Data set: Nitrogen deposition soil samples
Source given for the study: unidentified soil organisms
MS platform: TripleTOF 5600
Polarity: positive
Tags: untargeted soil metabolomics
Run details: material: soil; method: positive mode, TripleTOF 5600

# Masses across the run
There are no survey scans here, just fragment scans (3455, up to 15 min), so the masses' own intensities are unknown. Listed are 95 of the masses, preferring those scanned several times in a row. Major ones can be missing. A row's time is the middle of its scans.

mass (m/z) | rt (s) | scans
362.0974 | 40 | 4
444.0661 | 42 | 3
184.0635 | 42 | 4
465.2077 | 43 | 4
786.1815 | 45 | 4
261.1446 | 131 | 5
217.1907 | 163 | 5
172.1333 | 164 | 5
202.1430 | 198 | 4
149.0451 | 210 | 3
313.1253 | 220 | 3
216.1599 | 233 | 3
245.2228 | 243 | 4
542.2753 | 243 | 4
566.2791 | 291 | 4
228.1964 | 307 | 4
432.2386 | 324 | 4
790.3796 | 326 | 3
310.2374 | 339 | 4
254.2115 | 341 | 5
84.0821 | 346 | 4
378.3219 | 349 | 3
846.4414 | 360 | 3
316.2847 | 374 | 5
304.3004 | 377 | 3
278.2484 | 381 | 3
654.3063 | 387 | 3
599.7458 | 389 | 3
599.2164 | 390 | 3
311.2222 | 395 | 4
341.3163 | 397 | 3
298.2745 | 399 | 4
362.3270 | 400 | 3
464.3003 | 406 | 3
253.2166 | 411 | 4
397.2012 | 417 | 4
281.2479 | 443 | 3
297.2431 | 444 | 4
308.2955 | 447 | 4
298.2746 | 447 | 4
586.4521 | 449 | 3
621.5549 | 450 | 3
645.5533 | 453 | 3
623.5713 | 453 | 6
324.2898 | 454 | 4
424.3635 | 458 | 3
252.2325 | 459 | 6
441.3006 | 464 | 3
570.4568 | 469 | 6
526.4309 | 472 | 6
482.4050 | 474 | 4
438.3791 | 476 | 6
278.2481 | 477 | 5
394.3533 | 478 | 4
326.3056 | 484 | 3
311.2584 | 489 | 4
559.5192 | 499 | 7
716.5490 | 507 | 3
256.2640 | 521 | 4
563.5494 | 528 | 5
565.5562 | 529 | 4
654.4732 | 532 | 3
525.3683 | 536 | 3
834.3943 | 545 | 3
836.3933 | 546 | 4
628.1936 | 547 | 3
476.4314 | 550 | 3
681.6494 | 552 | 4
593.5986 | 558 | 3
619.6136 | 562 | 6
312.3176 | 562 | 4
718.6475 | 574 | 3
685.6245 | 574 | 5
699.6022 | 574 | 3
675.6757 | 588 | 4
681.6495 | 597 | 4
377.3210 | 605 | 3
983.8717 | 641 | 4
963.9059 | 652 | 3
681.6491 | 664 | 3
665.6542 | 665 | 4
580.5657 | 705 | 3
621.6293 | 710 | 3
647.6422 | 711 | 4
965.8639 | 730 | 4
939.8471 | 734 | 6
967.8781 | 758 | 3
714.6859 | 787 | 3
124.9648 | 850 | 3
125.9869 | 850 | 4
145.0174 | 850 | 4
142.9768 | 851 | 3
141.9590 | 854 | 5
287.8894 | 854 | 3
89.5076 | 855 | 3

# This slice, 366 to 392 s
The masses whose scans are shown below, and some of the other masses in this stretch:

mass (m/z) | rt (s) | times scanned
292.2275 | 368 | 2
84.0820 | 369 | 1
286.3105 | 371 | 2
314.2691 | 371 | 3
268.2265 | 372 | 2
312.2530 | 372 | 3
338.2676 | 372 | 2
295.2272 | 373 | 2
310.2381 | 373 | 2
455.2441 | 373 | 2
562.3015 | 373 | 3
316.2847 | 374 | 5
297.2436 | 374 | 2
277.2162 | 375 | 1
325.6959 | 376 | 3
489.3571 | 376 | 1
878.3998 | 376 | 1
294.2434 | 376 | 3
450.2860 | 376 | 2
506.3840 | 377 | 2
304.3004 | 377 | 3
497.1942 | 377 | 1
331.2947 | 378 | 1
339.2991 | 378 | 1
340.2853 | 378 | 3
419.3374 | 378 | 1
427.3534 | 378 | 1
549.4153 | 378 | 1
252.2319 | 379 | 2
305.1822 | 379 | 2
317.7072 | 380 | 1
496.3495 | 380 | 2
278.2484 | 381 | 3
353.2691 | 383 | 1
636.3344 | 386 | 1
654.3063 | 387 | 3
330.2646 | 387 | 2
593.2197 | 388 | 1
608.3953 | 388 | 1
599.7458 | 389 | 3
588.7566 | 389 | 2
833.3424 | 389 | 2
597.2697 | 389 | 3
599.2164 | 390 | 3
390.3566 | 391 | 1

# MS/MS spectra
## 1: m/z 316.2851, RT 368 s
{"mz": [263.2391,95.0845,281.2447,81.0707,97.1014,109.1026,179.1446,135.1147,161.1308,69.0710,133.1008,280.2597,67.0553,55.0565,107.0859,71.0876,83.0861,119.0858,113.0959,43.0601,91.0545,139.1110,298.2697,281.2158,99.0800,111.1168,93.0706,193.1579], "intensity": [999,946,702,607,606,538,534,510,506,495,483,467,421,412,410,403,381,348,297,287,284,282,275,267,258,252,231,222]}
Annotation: Composition C18H38NO3+; not identified further. Confidence 1.00. Class: Fatty Acyls.

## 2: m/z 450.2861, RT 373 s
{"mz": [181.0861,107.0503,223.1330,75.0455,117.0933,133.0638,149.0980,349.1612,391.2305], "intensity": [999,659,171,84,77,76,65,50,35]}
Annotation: C25H40NO6+; most likely C25H36O6 as [M+NH4]+. No structure assigned. Confidence 0.98. Class: Benzene and substituted derivatives.
Possible structures for C25H36O6 [M+NH4]+ (probability):
  20% CC(C)OCC(O)COc1ccc(Cc2ccc(OCC(O)COC(C)C)cc2)cc1 (in silico)
  80% something else

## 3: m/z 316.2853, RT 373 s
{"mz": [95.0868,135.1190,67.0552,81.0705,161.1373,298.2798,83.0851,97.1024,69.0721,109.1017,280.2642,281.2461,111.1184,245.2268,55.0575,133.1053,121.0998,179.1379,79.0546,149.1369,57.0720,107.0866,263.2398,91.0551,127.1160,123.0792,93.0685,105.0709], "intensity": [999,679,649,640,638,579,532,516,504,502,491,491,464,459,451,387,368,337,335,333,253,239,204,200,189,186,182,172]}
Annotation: Composition C18H38NO3+; not identified further. Confidence 1.00.

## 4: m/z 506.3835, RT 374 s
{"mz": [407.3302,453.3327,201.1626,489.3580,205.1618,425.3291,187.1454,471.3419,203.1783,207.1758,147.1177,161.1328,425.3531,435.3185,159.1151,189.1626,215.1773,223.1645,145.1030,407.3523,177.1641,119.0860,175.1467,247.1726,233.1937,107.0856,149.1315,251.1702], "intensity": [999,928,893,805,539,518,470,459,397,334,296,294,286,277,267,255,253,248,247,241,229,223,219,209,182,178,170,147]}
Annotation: Composition C30H52NO5+; not identified further. Confidence 1.00. Class: Prenol lipids.

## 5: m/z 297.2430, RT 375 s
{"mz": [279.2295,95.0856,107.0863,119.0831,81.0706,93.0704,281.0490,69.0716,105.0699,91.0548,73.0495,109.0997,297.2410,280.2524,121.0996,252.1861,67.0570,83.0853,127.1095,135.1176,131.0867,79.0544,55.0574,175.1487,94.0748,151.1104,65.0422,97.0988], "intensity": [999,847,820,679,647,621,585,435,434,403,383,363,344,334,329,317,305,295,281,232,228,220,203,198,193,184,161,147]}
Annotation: Composition C18H33O3+; not identified further.

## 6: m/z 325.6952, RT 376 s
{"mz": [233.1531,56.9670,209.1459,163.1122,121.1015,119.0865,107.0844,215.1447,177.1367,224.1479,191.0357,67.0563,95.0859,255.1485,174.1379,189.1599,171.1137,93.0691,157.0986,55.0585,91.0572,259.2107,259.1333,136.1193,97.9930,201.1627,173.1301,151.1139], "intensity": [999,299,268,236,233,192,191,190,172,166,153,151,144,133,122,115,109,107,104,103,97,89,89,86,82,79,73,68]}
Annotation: Small ions: 121.1015 C9H13+, 119.0865 C9H11+, 95.0859 C7H11+.

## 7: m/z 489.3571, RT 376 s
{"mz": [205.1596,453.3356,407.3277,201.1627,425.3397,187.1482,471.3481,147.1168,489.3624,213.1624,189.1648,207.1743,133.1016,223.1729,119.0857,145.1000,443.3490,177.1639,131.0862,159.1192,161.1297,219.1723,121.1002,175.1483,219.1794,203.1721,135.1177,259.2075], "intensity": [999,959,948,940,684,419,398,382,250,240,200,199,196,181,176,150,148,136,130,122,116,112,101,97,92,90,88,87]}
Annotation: Neutral losses: H2O to 471.3481, 2 H2O to 453.3356, CH2O2 + H2O to 425.3397. [M+H]+ of C30H48O5; probably euscaphic acid, CC1CCC2(C(=O)O)CCC3(C)C(=CCC4C5(C)CC(O)C(O)C(C)(C)C5CCC43C)C2C1(C)O or a near isomer. Confidence 0.89. Class: Prenol lipids.
Possible structures for C30H48O5 [M+H]+ (probability):
  47% euscaphic acid, CC1CCC2(C(=O)O)CCC3(C)C(=CCC4C5(C)CC(O)C(O)C(C)(C)C5CCC43C)C2C1(C)O
  7% arjunic acid, CC1(C)CCC2(C(=O)O)CCC3(C)C(=CCC4C5(C)CC(O)C(O)C(C)(C)C5CCC43C)C2C1O
  4% CC(C(=O)O)C1(O)CCC2C3=CCC4C5(C)CC(O)C(O)C(C)(C)C5CCC4(C)C3(C)CCC21C
  4% CC1(C)CCC2(C(=O)O)CCC3(C)C(=CCC4C5(C)CC(O)C(O)C(C)(C)C5CCC43C)C2(O)C1
  38% something else

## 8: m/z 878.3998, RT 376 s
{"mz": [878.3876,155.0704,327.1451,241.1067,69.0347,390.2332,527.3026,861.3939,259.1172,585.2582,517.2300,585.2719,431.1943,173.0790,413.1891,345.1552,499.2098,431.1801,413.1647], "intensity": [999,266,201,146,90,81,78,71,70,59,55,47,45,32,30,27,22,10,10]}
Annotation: Tentative composition C40H64NO20+. Confidence 0.80.

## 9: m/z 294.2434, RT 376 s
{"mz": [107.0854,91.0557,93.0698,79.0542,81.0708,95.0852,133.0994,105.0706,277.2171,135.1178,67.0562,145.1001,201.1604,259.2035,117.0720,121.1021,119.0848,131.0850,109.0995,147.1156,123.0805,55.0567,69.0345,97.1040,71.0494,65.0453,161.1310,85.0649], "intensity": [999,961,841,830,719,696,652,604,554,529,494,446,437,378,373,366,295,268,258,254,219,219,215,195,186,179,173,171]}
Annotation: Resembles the [M+H]+ spectrum of rosiptor (C=C1CCC2C(CN)C(C3(C)CCC(O)CC3CO)CCC12C, m/z 322.2741); the precursor differs by -C2H4. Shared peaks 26, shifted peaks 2. Ion C18H32NO2+, neutral C18H31NO2. The scaffold is a hypothesis.

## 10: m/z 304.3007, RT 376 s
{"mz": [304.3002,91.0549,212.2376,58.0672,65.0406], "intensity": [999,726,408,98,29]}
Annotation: [M]+ of C21H38N: Benzododecinium, CCCCCCCCCCCC[N+](C)(C)Cc1ccccc1, or an isomer much like it. Confidence 0.96. Class: Benzene and substituted derivatives.
Possible structures for C21H38N [M]+ (probability):
  48% Benzododecinium, CCCCCCCCCCCC[N+](C)(C)Cc1ccccc1
  52% something else

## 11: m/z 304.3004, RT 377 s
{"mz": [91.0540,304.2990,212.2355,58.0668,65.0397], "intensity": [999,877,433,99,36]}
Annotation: [M]+ of C21H38N: Benzododecinium, CCCCCCCCCCCC[N+](C)(C)Cc1ccccc1, or an isomer much like it. Confidence 0.96. Class: Benzene and substituted derivatives.
Possible structures for C21H38N [M]+ (probability):
  48% Benzododecinium, CCCCCCCCCCCC[N+](C)(C)Cc1ccccc1
  52% something else

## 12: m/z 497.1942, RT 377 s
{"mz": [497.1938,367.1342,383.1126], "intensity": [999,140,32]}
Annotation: Tentatively c1ccc(OCC2CO2)c(Cc2ccc(OCC3CO3)c(Cc3ccc(OCC4CO4)cc3)c2)c1 or a related isomer (C29H30O6, [M+Na]+). This ion alone may not settle the call. Confidence 0.50.

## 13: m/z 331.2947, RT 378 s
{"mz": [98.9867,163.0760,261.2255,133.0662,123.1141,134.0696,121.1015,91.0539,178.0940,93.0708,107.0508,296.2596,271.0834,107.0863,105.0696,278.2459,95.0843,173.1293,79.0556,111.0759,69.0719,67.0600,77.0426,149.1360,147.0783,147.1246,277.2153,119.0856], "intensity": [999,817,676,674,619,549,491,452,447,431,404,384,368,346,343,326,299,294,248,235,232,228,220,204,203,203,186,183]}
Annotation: Neutral losses: H2O + NH3 to 296.2596. Composition C18H39N2O3+; not identified further. This ion alone may not settle the call.

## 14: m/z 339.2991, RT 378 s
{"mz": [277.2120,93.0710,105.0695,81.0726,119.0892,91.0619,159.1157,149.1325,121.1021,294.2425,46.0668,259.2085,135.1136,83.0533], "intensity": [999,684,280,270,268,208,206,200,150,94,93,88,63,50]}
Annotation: Small ions: 121.1021 C9H13+, 93.0710 C7H9+.

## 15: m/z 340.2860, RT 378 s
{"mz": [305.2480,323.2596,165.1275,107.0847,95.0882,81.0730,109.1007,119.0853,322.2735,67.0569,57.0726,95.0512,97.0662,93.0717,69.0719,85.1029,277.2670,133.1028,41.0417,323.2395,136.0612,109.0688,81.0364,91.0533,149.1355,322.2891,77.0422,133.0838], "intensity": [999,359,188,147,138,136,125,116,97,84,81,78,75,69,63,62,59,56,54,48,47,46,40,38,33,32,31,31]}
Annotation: Neutral losses: NH3 to 323.2596, H2O + NH3 to 305.2480. C20H38NO3+; most likely C20H34O3 as [M+NH4]+. No structure assigned. Confidence 0.75.
Possible structures for C20H34O3 [M+NH4]+ (probability):
  5% CCCCCCc1ccc(CCCCCCCCCC(=O)O)o1 (in silico)
  3% 9-(5-hexyl-3-methylfuran-2-yl)nonanoic acid, CCCCCCc1cc(C)c(CCCCCCCCC(=O)O)o1
  3% 9-(5-heptylfuran-2-yl)nonanoic acid, CCCCCCCc1ccc(CCCCCCCCC(=O)O)o1
  89% something else

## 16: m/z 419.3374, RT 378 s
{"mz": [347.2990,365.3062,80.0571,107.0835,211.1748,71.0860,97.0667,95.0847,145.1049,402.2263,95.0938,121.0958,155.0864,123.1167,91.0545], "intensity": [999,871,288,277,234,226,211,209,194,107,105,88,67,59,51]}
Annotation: Neutral losses: 3 H2O to 365.3062. Tentative composition C23H47O6+. A better scan would help confirm this. Much of the strong signal is not assigned to this ion.

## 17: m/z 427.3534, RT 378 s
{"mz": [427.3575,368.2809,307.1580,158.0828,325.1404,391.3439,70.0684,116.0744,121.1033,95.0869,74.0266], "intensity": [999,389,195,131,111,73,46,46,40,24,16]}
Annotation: Neutral losses: C3H9N to 368.2809. Small ions: 95.0869 C7H11+.

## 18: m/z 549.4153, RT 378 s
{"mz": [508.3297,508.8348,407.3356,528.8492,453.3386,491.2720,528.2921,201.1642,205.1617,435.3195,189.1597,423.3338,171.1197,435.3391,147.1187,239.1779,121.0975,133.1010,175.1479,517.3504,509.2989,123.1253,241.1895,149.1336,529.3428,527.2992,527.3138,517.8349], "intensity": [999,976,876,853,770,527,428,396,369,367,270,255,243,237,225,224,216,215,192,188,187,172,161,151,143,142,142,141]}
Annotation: Tentative composition C33H57O6+. A better scan would help confirm this. Much of the strong signal is not assigned to this ion.

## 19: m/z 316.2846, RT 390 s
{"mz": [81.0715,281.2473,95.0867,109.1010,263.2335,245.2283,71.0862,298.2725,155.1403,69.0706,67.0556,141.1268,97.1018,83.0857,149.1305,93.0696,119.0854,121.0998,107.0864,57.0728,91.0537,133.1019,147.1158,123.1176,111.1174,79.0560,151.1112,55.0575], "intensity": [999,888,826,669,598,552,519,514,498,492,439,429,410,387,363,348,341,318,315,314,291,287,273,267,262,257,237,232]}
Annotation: Neutral losses: H2O + NH3 to 281.2473. Composition C18H38NO3+; not identified further. Confidence 1.00.

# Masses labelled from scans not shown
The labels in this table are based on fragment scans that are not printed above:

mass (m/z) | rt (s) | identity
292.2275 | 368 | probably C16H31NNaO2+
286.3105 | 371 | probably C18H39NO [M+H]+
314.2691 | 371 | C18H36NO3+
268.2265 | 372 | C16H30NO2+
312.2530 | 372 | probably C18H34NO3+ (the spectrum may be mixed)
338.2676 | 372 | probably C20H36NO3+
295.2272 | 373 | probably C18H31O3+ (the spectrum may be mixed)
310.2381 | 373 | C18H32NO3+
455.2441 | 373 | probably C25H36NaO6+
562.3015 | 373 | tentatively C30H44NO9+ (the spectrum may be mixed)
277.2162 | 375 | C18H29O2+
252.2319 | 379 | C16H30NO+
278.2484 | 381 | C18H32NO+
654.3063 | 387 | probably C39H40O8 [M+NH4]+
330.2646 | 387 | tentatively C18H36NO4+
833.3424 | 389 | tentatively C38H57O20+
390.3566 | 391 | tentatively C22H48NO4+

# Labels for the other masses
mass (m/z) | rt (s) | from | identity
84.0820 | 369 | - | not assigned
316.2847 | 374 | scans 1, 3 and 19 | C18H38NO3+
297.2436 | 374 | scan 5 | probably C18H33O3+
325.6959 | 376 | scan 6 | not assigned
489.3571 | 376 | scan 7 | likely euscaphic acid or an isomer, C30H48O5 [M+H]+
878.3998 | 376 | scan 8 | tentatively C40H64NO20+
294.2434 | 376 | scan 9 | probably C18H31NO2 [M+H]+
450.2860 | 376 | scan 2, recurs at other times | probably C25H36O6 [M+NH4]+ (perhaps background, or a peak's tail)
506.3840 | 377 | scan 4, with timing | probably [M+NH4]+ of the molecule that gives 489.3571 (likely euscaphic acid or an isomer)
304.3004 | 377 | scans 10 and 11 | Benzododecinium or an isomer, C21H38N [M]+, usually a lab contaminant
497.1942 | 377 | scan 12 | tentatively c1ccc(OCC2CO2)c(Cc2ccc(OCC3CO3)c(Cc3ccc(OCC4CO4)cc3)c2)c1 or an isomer, C29H30O6 [M+Na]+
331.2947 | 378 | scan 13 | probably C18H39N2O3+
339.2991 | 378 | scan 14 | not assigned
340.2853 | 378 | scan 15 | probably C20H34O3 [M+NH4]+
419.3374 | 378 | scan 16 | tentatively C23H47O6+ (the spectrum may be mixed)
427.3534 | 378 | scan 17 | not assigned
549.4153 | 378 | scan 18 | tentatively C33H57O6+ (the spectrum may be mixed)
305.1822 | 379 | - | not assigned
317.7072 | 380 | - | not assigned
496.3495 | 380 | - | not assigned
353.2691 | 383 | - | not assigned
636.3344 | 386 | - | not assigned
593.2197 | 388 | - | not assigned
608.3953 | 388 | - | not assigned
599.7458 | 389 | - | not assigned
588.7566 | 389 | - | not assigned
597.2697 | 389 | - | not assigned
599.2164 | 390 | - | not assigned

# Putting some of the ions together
- At 376 s, 2 masses probably come from one molecule, likely euscaphic acid or an isomer (C30H48O5): 489.3571 [M+H]+ and 506.3840 [M+NH4]+.